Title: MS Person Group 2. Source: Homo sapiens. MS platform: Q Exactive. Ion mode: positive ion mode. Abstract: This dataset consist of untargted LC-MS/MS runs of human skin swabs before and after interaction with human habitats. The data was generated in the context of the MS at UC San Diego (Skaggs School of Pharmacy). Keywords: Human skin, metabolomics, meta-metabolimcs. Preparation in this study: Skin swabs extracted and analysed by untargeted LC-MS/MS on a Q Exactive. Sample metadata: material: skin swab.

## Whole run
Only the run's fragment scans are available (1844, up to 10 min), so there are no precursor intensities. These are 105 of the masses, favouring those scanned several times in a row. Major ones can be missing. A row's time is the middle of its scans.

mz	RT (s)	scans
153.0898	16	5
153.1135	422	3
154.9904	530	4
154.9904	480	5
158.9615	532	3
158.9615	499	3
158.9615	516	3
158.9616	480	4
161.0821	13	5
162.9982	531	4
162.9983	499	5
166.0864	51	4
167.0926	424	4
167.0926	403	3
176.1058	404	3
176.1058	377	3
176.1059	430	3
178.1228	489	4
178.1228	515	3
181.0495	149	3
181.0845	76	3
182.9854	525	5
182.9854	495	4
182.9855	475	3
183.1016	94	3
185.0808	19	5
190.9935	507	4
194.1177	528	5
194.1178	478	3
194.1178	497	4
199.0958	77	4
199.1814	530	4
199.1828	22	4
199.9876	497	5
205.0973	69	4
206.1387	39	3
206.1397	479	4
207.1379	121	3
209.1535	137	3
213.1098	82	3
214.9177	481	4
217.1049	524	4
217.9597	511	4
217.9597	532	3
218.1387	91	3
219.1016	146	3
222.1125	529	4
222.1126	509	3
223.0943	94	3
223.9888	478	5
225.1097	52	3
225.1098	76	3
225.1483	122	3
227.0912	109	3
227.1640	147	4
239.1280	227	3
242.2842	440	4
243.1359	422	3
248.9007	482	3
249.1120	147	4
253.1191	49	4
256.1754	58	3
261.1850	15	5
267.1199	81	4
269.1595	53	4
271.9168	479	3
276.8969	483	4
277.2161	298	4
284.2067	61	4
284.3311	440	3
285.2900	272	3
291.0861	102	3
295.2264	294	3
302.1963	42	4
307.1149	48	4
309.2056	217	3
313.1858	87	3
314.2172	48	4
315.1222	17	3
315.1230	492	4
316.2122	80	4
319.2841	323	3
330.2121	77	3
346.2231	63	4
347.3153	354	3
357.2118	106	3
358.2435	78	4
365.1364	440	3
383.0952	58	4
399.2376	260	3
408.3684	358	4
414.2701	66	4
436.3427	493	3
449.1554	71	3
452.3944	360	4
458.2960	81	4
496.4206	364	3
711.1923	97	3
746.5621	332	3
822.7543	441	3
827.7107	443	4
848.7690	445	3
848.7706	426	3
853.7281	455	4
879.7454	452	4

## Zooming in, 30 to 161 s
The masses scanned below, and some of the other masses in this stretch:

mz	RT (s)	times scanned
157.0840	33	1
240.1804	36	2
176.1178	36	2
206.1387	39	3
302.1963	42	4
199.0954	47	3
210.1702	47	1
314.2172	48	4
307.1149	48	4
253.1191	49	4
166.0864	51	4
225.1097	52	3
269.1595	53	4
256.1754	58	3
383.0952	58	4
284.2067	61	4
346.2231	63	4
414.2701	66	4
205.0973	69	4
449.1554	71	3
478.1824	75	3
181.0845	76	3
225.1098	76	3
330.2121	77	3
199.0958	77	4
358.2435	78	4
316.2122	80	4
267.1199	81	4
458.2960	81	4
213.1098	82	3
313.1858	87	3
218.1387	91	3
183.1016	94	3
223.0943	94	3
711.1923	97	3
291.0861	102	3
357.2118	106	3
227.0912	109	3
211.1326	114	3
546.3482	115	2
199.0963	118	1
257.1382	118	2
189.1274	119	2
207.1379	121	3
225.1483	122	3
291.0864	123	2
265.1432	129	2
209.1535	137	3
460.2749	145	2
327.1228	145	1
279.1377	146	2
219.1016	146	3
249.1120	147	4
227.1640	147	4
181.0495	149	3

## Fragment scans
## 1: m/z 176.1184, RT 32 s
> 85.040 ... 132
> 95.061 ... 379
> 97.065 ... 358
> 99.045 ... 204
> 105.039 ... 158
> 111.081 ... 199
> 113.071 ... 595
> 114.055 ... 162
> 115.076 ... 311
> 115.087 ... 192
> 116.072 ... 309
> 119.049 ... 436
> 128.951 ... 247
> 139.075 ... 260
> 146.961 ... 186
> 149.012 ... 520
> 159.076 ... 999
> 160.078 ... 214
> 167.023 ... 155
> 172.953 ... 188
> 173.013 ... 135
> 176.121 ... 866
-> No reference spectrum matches. No confident formula. By mass alone: 111.081 C7H11O+, 97.065 C6H9O+, 95.061 C5H7N2+.

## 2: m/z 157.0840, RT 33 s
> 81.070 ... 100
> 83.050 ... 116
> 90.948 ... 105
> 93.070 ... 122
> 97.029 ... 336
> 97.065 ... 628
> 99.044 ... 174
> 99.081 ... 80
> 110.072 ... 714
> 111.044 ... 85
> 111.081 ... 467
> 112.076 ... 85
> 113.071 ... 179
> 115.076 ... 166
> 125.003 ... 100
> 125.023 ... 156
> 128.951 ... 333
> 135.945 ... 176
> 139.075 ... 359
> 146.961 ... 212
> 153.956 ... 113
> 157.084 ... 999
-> Tentative composition C6H14NaO3+. The call may need more than this one scan.

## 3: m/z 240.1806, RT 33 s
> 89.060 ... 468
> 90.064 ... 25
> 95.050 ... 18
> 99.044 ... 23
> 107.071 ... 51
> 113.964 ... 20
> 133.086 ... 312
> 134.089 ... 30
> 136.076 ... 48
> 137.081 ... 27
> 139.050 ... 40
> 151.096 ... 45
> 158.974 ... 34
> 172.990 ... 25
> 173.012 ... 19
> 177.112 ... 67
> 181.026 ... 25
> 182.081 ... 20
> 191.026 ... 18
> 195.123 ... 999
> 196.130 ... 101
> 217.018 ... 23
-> [M+NH4]+ of C10H22O5, probably 3,6,9,12-Tetraoxatetradecan-1-ol, CCOCCOCCOCCOCCO. Likely class: Organooxygen compounds.
Structure candidates for C10H22O5 [M+NH4]+, most likely first: 71% 3,6,9,12-Tetraoxatetradecan-1-ol, CCOCCOCCOCCOCCO; 29% none of these
Peak formulas, by exact mass: 89.060 C4H9O2+; 107.071 C4H11O3+ (piece *OCCOCCO); 151.096 C6H15O4+ (piece *OCCOCCOCCO); 177.112 C8H17O4+; 195.123 C8H19O5+ loss of C2H7N

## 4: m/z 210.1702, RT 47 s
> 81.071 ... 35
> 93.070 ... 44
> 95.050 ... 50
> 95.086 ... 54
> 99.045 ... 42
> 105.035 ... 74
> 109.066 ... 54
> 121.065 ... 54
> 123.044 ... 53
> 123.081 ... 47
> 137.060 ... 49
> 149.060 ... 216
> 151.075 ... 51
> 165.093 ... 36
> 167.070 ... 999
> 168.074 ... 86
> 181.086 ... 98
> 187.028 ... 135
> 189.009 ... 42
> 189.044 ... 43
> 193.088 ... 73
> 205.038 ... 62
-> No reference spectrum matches. No confident formula.

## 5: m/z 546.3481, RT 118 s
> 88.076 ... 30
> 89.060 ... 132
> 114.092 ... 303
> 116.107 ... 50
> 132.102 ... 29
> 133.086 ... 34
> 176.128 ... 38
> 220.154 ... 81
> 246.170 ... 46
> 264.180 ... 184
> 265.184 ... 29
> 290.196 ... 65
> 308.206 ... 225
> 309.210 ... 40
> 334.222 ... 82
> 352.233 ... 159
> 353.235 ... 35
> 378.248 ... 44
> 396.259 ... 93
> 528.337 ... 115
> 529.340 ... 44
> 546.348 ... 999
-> C24H52NO12+; most likely C24H51NO12 as [M+H]+. No structure assigned.
Peak formulas, by exact mass: 88.076 C4H10NO+; 89.060 C4H9O2+; 114.092 C6H12NO+; 116.107 C6H14NO+; 132.102 C6H14NO2+; 176.128 C8H18NO3+; 220.154 C10H22NO4+; 246.170 C12H24NO4+; 264.180 C12H26NO5+; 290.196 C14H28NO5+; 308.206 C14H30NO6+; 352.233 C16H34NO7+; 396.259 C18H38NO8+; 528.337 C24H50NO11+ loss of H2O; 546.348 C24H52NO12+ (precursor)

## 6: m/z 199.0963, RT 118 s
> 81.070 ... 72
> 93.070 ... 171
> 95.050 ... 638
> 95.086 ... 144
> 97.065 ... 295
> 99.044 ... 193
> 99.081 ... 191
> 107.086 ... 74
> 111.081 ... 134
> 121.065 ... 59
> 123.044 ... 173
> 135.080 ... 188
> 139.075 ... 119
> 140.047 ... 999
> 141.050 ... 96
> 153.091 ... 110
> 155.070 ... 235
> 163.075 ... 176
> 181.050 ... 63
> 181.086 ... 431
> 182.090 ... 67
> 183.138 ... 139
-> C10H15O4+; most likely C10H14O4 as [M+H]+. No structure assigned. This scan alone may not settle the call.
Structure candidates for C10H14O4 [M+H]+, most likely first: 9% 1-(2-methyl-5-oxooxolan-2-yl)pentane-1,4-dione, CC(=O)CCC(=O)C1(C)CCC(=O)O1; 3% 1,2-Dihydroxymint lactone, CC1=C2CCC(C)(O)C(O)C2OC1=O; 88% none of these
Peak formulas, by exact mass: 81.070 C6H9+; 93.070 C7H9+; 95.050 C6H7O+; 95.086 C7H11+; 97.065 C6H9O+; 99.044 C5H7O2+; 99.081 C6H11O+; 107.086 C8H11+ loss of C2H4O4; 111.081 C7H11O+ loss of C3H4O3; 121.065 C8H9O+ loss of C2H6O3; 123.044 C7H7O2+ loss of C3H8O2; 135.080 C9H11O+ loss of CH2O2 + H2O; 139.075 C8H11O2+ loss of C2H4O2; 140.047 C7H8O3+•; 153.091 C9H13O2+ loss of CH2O2; 155.070 C8H11O3+ loss of C2H4O; 163.075 C10H11O2+ loss of 2 H2O; 181.086 C10H13O3+ loss of H2O

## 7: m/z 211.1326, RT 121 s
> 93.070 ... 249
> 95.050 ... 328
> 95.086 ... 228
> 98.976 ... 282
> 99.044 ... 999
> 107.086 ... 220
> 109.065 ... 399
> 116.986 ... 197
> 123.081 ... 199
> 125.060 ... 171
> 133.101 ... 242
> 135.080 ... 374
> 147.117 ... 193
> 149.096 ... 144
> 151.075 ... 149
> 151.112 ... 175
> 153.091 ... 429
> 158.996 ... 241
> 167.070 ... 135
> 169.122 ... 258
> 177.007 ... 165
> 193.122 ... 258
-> The ion is C12H19O3+. Possibly formed in the source.
Peak formulas, by exact mass: 93.070 C7H9+; 95.050 C6H7O+; 95.086 C7H11+; 99.044 C5H7O2+; 107.086 C8H11+; 109.065 C7H9O+; 123.081 C8H11O+ loss of C4H8O2; 125.060 C7H9O2+ loss of C5H10O; 135.080 C9H11O+ loss of C3H8O2; 147.117 C11H15+ loss of CH2O2 + H2O; 149.096 C10H13O+ loss of C2H6O2; 151.075 C9H11O2+ loss of C3H8O; 151.112 C10H15O+ loss of C2H4O2; 153.091 C9H13O2+ loss of C3H6O; 167.070 C9H11O3+ loss of C3H8; 169.122 C10H17O2+ loss of C2H2O; 193.122 C12H17O2+ loss of H2O

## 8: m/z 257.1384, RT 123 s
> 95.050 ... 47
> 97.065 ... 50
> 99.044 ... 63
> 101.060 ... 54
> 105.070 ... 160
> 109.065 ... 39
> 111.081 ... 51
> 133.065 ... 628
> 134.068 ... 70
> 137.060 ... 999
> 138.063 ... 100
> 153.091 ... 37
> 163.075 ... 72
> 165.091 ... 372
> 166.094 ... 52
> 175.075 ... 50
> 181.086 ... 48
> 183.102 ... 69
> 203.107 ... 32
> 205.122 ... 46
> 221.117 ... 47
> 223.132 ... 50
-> The ion is C13H21O5+.
Peak formulas, by exact mass: 95.050 C6H7O+; 97.065 C6H9O+; 99.044 C5H7O2+; 101.060 C5H9O2+; 105.070 C8H9+; 111.081 C7H11O+; 133.065 C9H9O+; 137.060 C8H9O2+; 163.075 C10H11O2+; 165.091 C10H13O2+ loss of C3H8O3; 175.075 C11H11O2+; 181.086 C10H13O3+ loss of C3H8O2; 183.102 C10H15O3+ loss of C3H6O2; 221.117 C13H17O3+ loss of 2 H2O

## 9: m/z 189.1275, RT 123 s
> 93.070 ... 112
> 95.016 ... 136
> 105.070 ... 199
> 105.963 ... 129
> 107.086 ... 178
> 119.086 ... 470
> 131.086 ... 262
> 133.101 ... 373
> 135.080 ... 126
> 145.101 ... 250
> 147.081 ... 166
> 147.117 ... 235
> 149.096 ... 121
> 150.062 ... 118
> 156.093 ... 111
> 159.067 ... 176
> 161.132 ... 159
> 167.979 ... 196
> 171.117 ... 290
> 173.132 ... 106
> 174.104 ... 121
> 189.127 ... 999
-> The ion is C13H17O+.
Peak formulas, by exact mass: 93.070 C7H9+ loss of C6H8O; 105.070 C8H9+ loss of C5H8O; 107.086 C8H11+ loss of C5H6O; 119.086 C9H11+ loss of C4H6O; 131.086 C10H11+ loss of C3H6O; 135.080 C9H11O+ loss of C4H6; 145.101 C11H13+ loss of C2H4O; 147.081 C10H11O+ loss of C3H6; 147.117 C11H15+ loss of C2H2O; 149.096 C10H13O+ loss of C3H4; 156.093 C12H12+•; 161.132 C12H17+ loss of CO; 171.117 C13H15+ loss of H2O; 174.104 C12H14O+•; 189.127 C13H17O+ (precursor)

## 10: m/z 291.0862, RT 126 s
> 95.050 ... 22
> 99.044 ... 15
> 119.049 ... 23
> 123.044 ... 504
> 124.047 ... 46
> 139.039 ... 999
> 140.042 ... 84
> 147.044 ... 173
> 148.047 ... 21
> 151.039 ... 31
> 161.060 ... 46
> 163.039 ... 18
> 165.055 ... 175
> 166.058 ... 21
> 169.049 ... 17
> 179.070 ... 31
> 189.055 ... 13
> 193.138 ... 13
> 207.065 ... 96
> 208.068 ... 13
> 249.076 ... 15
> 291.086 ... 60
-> [M+H]+, C15H14O6, Oc1cc(O)c2c(c1)OC(c1ccc(O)c(O)c1)C(O)C2, epicatechin [level 2] The spectrum does not separate it from 3`,4,4`,5,7-Pentahydroxyflavan (Oc1cc(O)c2c(c1)OC(c1ccc(O)c(O)c1)CC2O). (Flavonoids).
Peak formulas, by exact mass: 95.050 C6H7O+; 119.049 C8H7O+; 123.044 C7H7O2+; 139.039 C7H7O3+; 147.044 C9H7O2+; 151.039 C8H7O3+; 161.060 C10H9O2+; 163.039 C9H7O3+; 165.055 C9H9O3+; 169.049 C8H9O4+; 179.070 C10H11O3+; 189.055 C11H9O3+; 207.065 C11H11O4+ loss of C4H4O2; 291.086 C15H15O6+ (precursor)

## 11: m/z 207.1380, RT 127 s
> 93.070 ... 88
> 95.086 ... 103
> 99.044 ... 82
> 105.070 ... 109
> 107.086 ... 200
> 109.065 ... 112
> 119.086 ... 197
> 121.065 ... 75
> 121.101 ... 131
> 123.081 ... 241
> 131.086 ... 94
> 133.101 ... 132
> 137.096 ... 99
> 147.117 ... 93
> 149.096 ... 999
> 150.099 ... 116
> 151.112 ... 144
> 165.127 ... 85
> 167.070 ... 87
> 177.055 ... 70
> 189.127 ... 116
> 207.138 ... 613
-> The ion is C13H19O2+.
Peak formulas, by exact mass: 93.070 C7H9+; 95.086 C7H11+; 99.044 C5H7O2+; 105.070 C8H9+; 107.086 C8H11+; 109.065 C7H9O+ loss of C6H10O; 119.086 C9H11+ loss of C4H8O2; 121.065 C8H9O+ loss of C5H10O; 121.101 C9H13+ loss of C4H6O2; 123.081 C8H11O+ loss of C5H8O; 131.086 C10H11+ loss of C3H8O2; 137.096 C9H13O+ loss of C4H6O; 147.117 C11H15+ loss of C2H4O2; 149.096 C10H13O+ loss of C3H6O; 151.112 C10H15O+ loss of C3H4O; 165.127 C11H17O+ loss of C2H2O; 189.127 C13H17O+ loss of H2O; 207.138 C13H19O2+ (precursor)

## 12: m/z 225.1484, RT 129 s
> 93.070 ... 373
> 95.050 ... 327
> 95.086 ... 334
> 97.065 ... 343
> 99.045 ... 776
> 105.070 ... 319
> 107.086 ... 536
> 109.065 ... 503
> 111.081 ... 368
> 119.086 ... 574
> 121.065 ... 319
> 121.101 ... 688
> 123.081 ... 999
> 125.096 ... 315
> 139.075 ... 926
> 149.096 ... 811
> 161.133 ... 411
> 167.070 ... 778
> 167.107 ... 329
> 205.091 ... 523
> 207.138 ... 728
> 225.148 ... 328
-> The ion is C13H21O3+.
Peak formulas, by exact mass: 93.070 C7H9+; 95.050 C6H7O+; 95.086 C7H11+; 97.065 C6H9O+; 99.045 C5H7O2+; 105.070 C8H9+; 107.086 C8H11+; 109.065 C7H9O+; 111.081 C7H11O+; 119.086 C9H11+; 121.065 C8H9O+; 121.101 C9H13+; 123.081 C8H11O+; 125.096 C8H13O+; 139.075 C8H11O2+ loss of C5H10O; 149.096 C10H13O+ loss of C3H8O2; 161.133 C12H17+ loss of CH2O2 + H2O; 167.070 C9H11O3+ loss of C4H10; 167.107 C10H15O2+ loss of C3H6O; 207.138 C13H19O2+ loss of H2O; 225.148 C13H21O3+ (precursor)

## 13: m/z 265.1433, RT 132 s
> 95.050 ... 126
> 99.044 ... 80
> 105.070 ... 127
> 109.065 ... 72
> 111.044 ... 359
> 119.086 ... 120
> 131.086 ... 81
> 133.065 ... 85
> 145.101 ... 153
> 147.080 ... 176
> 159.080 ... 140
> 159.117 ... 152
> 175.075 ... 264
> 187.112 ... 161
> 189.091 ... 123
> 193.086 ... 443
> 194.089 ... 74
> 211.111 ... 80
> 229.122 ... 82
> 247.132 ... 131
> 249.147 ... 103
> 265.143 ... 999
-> The ion is C15H21O4+.
Peak formulas, by exact mass: 95.050 C6H7O+; 99.044 C5H7O2+; 105.070 C8H9+; 109.065 C7H9O+; 111.044 C6H7O2+; 119.086 C9H11+; 131.086 C10H11+; 133.065 C9H9O+; 145.101 C11H13+; 147.080 C10H11O+; 159.080 C11H11O+; 159.117 C12H15+; 175.075 C11H11O2+ loss of C4H10O2; 187.112 C13H15O+ loss of C2H6O3; 189.091 C12H13O2+ loss of C3H8O2; 193.086 C11H13O3+ loss of C4H8O; 211.111 C15H15O+ loss of 3 H2O; 229.122 C15H17O2+ loss of 2 H2O; 247.132 C15H19O3+ loss of H2O; 265.143 C15H21O4+ (precursor)

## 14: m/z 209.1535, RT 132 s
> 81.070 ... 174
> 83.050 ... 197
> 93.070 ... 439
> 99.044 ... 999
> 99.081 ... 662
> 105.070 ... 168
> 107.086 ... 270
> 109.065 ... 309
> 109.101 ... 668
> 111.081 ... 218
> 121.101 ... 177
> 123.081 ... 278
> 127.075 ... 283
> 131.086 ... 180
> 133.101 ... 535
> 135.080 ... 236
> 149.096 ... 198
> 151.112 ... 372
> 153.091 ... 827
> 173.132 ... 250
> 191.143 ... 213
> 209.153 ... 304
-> The ion is C13H21O2+.
Peak formulas, by exact mass: 81.070 C6H9+; 83.050 C5H7O+; 93.070 C7H9+; 99.044 C5H7O2+; 99.081 C6H11O+; 105.070 C8H9+; 107.086 C8H11+; 109.065 C7H9O+; 109.101 C8H13+; 111.081 C7H11O+ loss of C6H10O; 121.101 C9H13+ loss of C4H8O2; 123.081 C8H11O+ loss of C5H10O; 127.075 C7H11O2+ loss of C6H10; 131.086 C10H11+; 135.080 C9H11O+ loss of C4H10O; 149.096 C10H13O+ loss of C3H8O; 151.112 C10H15O+ loss of C3H6O; 153.091 C9H13O2+ loss of C4H8; 173.132 C13H17+ loss of 2 H2O; 191.143 C13H19O+ loss of H2O; 209.153 C13H21O2+ (precursor)

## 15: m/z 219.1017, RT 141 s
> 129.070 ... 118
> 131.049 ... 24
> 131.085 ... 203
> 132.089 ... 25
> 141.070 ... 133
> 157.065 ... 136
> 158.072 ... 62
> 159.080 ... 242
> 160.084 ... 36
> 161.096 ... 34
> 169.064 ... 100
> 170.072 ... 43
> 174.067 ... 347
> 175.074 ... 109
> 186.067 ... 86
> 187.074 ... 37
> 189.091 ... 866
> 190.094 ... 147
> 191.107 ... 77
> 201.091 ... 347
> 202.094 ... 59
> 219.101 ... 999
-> The ion is C13H15O3+. Possibly formed in the source.
Peak formulas, by exact mass: 129.070 C10H9+ loss of C3H6O3; 131.085 C10H11+ loss of C3H4O3; 141.070 C11H9+ loss of C2H6O3; 157.065 C11H9O+ loss of C2H6O2; 159.080 C11H11O+ loss of C2H4O2; 169.064 C12H9O+; 174.067 C11H10O2+•; 189.091 C12H13O2+ loss of CH2O; 191.107 C12H15O2+ loss of CO; 201.091 C13H13O2+ loss of H2O; 219.101 C13H15O3+ (precursor)

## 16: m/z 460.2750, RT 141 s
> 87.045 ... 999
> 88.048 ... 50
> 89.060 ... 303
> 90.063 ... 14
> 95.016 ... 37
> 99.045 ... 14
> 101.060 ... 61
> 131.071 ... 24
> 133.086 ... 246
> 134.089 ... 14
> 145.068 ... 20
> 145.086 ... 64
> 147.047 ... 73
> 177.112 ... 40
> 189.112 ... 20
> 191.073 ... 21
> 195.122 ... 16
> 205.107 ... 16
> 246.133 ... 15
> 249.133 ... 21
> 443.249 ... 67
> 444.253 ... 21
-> C19H42NO11+; most likely C19H38O11 as [M+NH4]+. No structure assigned.
Peak formulas, by exact mass: 87.045 C4H7O2+; 89.060 C4H9O2+; 101.060 C5H9O2+; 145.086 C7H13O3+; 177.112 C8H17O4+; 443.249 C19H39O11+ loss of NH3

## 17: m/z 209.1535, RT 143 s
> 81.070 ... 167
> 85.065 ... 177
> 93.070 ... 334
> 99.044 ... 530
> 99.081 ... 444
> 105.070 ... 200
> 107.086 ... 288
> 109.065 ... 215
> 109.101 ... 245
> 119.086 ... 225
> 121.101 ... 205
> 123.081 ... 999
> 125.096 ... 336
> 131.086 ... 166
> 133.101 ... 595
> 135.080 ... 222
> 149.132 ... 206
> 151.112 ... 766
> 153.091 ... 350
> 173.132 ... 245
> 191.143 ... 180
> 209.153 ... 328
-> The ion is C13H21O2+.
Peak formulas, by exact mass: 81.070 C6H9+; 85.065 C5H9O+; 93.070 C7H9+; 99.044 C5H7O2+; 99.081 C6H11O+; 105.070 C8H9+; 107.086 C8H11+; 109.065 C7H9O+; 109.101 C8H13+; 119.086 C9H11+ loss of C4H10O2; 121.101 C9H13+ loss of C4H8O2; 123.081 C8H11O+ loss of C5H10O; 125.096 C8H13O+ loss of C5H8O; 131.086 C10H11+; 135.080 C9H11O+ loss of C4H10O; 149.132 C11H17+ loss of C2H4O2; 151.112 C10H15O+ loss of C3H6O; 153.091 C9H13O2+ loss of C4H8; 173.132 C13H17+ loss of 2 H2O; 191.143 C13H19O+ loss of H2O; 209.153 C13H21O2+ (precursor)

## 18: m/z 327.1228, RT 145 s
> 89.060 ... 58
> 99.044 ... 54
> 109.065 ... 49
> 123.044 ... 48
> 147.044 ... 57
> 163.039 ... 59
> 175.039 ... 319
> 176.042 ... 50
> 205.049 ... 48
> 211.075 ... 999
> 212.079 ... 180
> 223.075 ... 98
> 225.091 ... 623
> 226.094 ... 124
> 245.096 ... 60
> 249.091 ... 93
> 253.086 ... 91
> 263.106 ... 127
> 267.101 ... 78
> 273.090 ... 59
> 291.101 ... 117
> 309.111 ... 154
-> The ion is C19H19O5+.
Peak formulas, by exact mass: 99.044 C5H7O2+; 109.065 C7H9O+; 123.044 C7H7O2+; 147.044 C9H7O2+; 163.039 C9H7O3+; 175.039 C10H7O3+; 205.049 C11H9O4+; 211.075 C14H11O2+; 223.075 C15H11O2+; 225.091 C15H13O2+; 245.096 C18H13O+; 249.091 C17H13O2+ loss of C2H6O3; 253.086 C16H13O3+ loss of C3H6O2; 263.106 C18H15O2+ loss of CH2O2 + H2O; 267.101 C17H15O3+ loss of C2H4O2; 273.090 C19H13O2+ loss of 3 H2O; 291.101 C19H15O3+ loss of 2 H2O; 309.111 C19H17O4+ loss of H2O

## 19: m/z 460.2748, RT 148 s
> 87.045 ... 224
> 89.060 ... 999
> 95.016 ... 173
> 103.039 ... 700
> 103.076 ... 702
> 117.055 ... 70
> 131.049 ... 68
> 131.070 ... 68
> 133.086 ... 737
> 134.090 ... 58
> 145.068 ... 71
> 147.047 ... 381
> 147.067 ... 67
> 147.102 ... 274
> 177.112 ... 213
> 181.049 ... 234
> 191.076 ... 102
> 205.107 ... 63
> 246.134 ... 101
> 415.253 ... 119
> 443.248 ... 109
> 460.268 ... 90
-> C19H42NO11+; most likely C19H38O11 as [M+NH4]+. No structure assigned. Likely class: Carboxylic acids and derivatives.
Structure candidates for C19H38O11 [M+NH4]+, most likely first: 11% O=C(O)CCOCCOCCOCCOCCOCCOCCOCCOCCO; 9% COC(=O)COCCOCCOCCOCCOCCOCCOCCOCCO; 80% none of these
Peak formulas, by exact mass: 87.045 C4H7O2+; 89.060 C4H9O2+; 103.039 C4H7O3+; 103.076 C5H11O2+; 117.055 C5H9O3+; 131.049 C9H7O+; 131.070 C6H11O3+; 147.102 C7H15O3+; 177.112 C8H17O4+; 181.049 C9H9O4+; 205.107 C9H17O5+; 246.134 C11H20NO5+; 415.253 C18H39O10+ loss of CH3NO; 443.248 C19H39O11+ loss of NH3

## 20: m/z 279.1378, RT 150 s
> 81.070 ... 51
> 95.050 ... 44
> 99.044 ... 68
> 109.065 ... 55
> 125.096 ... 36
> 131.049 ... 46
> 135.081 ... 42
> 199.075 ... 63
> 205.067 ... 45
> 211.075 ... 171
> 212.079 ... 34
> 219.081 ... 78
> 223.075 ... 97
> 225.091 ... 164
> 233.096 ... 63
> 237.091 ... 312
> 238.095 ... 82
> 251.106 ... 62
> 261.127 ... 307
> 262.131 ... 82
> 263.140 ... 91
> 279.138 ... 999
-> The ion is C19H19O2+.
Peak formulas, by exact mass: 81.070 C6H9+; 95.050 C6H7O+; 99.044 C5H7O2+; 109.065 C7H9O+; 125.096 C8H13O+; 131.049 C9H7O+; 135.081 C9H11O+; 199.075 C13H11O2+ loss of C6H8; 211.075 C14H11O2+ loss of C5H8; 219.081 C16H11O+ loss of C3H8O; 223.075 C15H11O2+ loss of C4H8; 225.091 C15H13O2+ loss of C4H6; 233.096 C17H13O+ loss of C2H6O; 237.091 C16H13O2+ loss of C3H6; 251.106 C17H15O2+ loss of C2H4; 261.127 C19H17O+ loss of H2O; 279.138 C19H19O2+ (precursor)

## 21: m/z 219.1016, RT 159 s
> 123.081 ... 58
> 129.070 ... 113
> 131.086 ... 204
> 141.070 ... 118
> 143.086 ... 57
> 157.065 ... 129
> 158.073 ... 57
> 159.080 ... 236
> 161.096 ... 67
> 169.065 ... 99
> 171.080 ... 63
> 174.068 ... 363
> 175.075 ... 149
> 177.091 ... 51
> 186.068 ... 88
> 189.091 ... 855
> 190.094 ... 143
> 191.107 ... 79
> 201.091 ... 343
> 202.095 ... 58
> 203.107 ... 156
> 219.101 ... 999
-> The ion is C13H15O3+.
Peak formulas, by exact mass: 123.081 C8H11O+ loss of C5H4O2; 129.070 C10H9+ loss of C3H6O3; 131.086 C10H11+ loss of C3H4O3; 141.070 C11H9+ loss of C2H6O3; 143.086 C11H11+ loss of C2H4O3; 157.065 C11H9O+ loss of C2H6O2; 159.080 C11H11O+ loss of C2H4O2; 161.096 C11H13O+ loss of C2H2O2; 169.065 C12H9O+; 171.080 C12H11O+ loss of CH4O2; 174.068 C11H10O2+•; 175.075 C11H11O2+ loss of C2H4O; 177.091 C11H13O2+ loss of C2H2O; 186.068 C12H10O2+•; 189.091 C12H13O2+ loss of CH2O; 191.107 C12H15O2+ loss of CO; 201.091 C13H13O2+ loss of H2O; 219.101 C13H15O3+ (precursor)

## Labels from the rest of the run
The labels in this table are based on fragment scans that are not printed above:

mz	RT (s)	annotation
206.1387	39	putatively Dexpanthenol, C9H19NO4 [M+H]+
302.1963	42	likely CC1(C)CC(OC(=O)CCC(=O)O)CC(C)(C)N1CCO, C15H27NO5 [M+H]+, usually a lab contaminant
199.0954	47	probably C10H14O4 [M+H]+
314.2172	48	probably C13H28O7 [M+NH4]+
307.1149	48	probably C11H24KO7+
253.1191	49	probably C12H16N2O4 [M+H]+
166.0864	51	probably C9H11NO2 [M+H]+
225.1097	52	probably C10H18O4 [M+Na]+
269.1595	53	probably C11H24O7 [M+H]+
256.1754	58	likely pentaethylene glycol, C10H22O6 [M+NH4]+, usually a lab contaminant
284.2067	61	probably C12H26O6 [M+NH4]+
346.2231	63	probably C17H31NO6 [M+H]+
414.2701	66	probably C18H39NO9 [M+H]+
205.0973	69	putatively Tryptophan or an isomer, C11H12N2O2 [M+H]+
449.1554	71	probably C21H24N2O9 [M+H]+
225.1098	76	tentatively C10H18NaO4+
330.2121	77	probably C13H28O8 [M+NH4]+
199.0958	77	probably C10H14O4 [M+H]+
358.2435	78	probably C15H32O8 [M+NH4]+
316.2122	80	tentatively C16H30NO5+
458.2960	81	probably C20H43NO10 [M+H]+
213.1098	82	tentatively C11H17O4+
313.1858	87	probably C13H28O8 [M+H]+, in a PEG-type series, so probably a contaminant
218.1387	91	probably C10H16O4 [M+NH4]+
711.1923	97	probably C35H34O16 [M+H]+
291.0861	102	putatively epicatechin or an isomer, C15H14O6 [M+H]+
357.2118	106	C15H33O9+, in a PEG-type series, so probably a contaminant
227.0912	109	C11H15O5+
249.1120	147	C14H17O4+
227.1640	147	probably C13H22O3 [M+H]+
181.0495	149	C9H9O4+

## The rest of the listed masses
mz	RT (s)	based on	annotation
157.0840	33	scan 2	tentatively C6H14NaO3+
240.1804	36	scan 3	likely 3,6,9,12-Tetraoxatetradecan-1-ol, C10H22O5 [M+NH4]+, usually a lab contaminant
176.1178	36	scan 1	unknown
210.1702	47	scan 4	unknown
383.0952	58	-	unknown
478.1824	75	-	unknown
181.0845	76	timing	probably [M+H-H2O]+ of the molecule that gives 199.0958 (C10H14O4)
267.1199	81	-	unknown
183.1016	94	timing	probably [M+H-H2O]+ of the molecule that gives 218.1387 (C10H16O4)
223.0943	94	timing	probably [M+Na]+ of the molecule that gives 218.1387 (C10H16O4)
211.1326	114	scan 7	C12H19O3+
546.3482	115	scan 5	probably C24H51NO12 [M+H]+, in a PEG-type series, so probably a contaminant
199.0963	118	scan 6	probably C10H14O4 [M+H]+
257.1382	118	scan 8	C13H21O5+
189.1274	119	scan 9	C13H17O+
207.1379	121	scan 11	C13H19O2+
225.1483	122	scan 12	C13H21O3+
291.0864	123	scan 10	putatively epicatechin or an isomer, C15H14O6 [M+H]+
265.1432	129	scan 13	C15H21O4+
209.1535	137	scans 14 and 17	C13H21O2+
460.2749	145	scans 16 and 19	probably C19H38O11 [M+NH4]+
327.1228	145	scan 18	C19H19O5+
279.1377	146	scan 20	C19H19O2+
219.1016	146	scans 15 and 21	C13H15O3+

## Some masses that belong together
- At 77 s, 2 masses probably come from one molecule, C10H14O4: 199.0958 [M+H]+ and 181.0845 [M+H-H2O]+.
- At 91 s, 3 masses probably come from one molecule, C10H16O4: 218.1387 [M+NH4]+, 223.0943 [M+Na]+ and 183.1016 [M+H-H2O]+.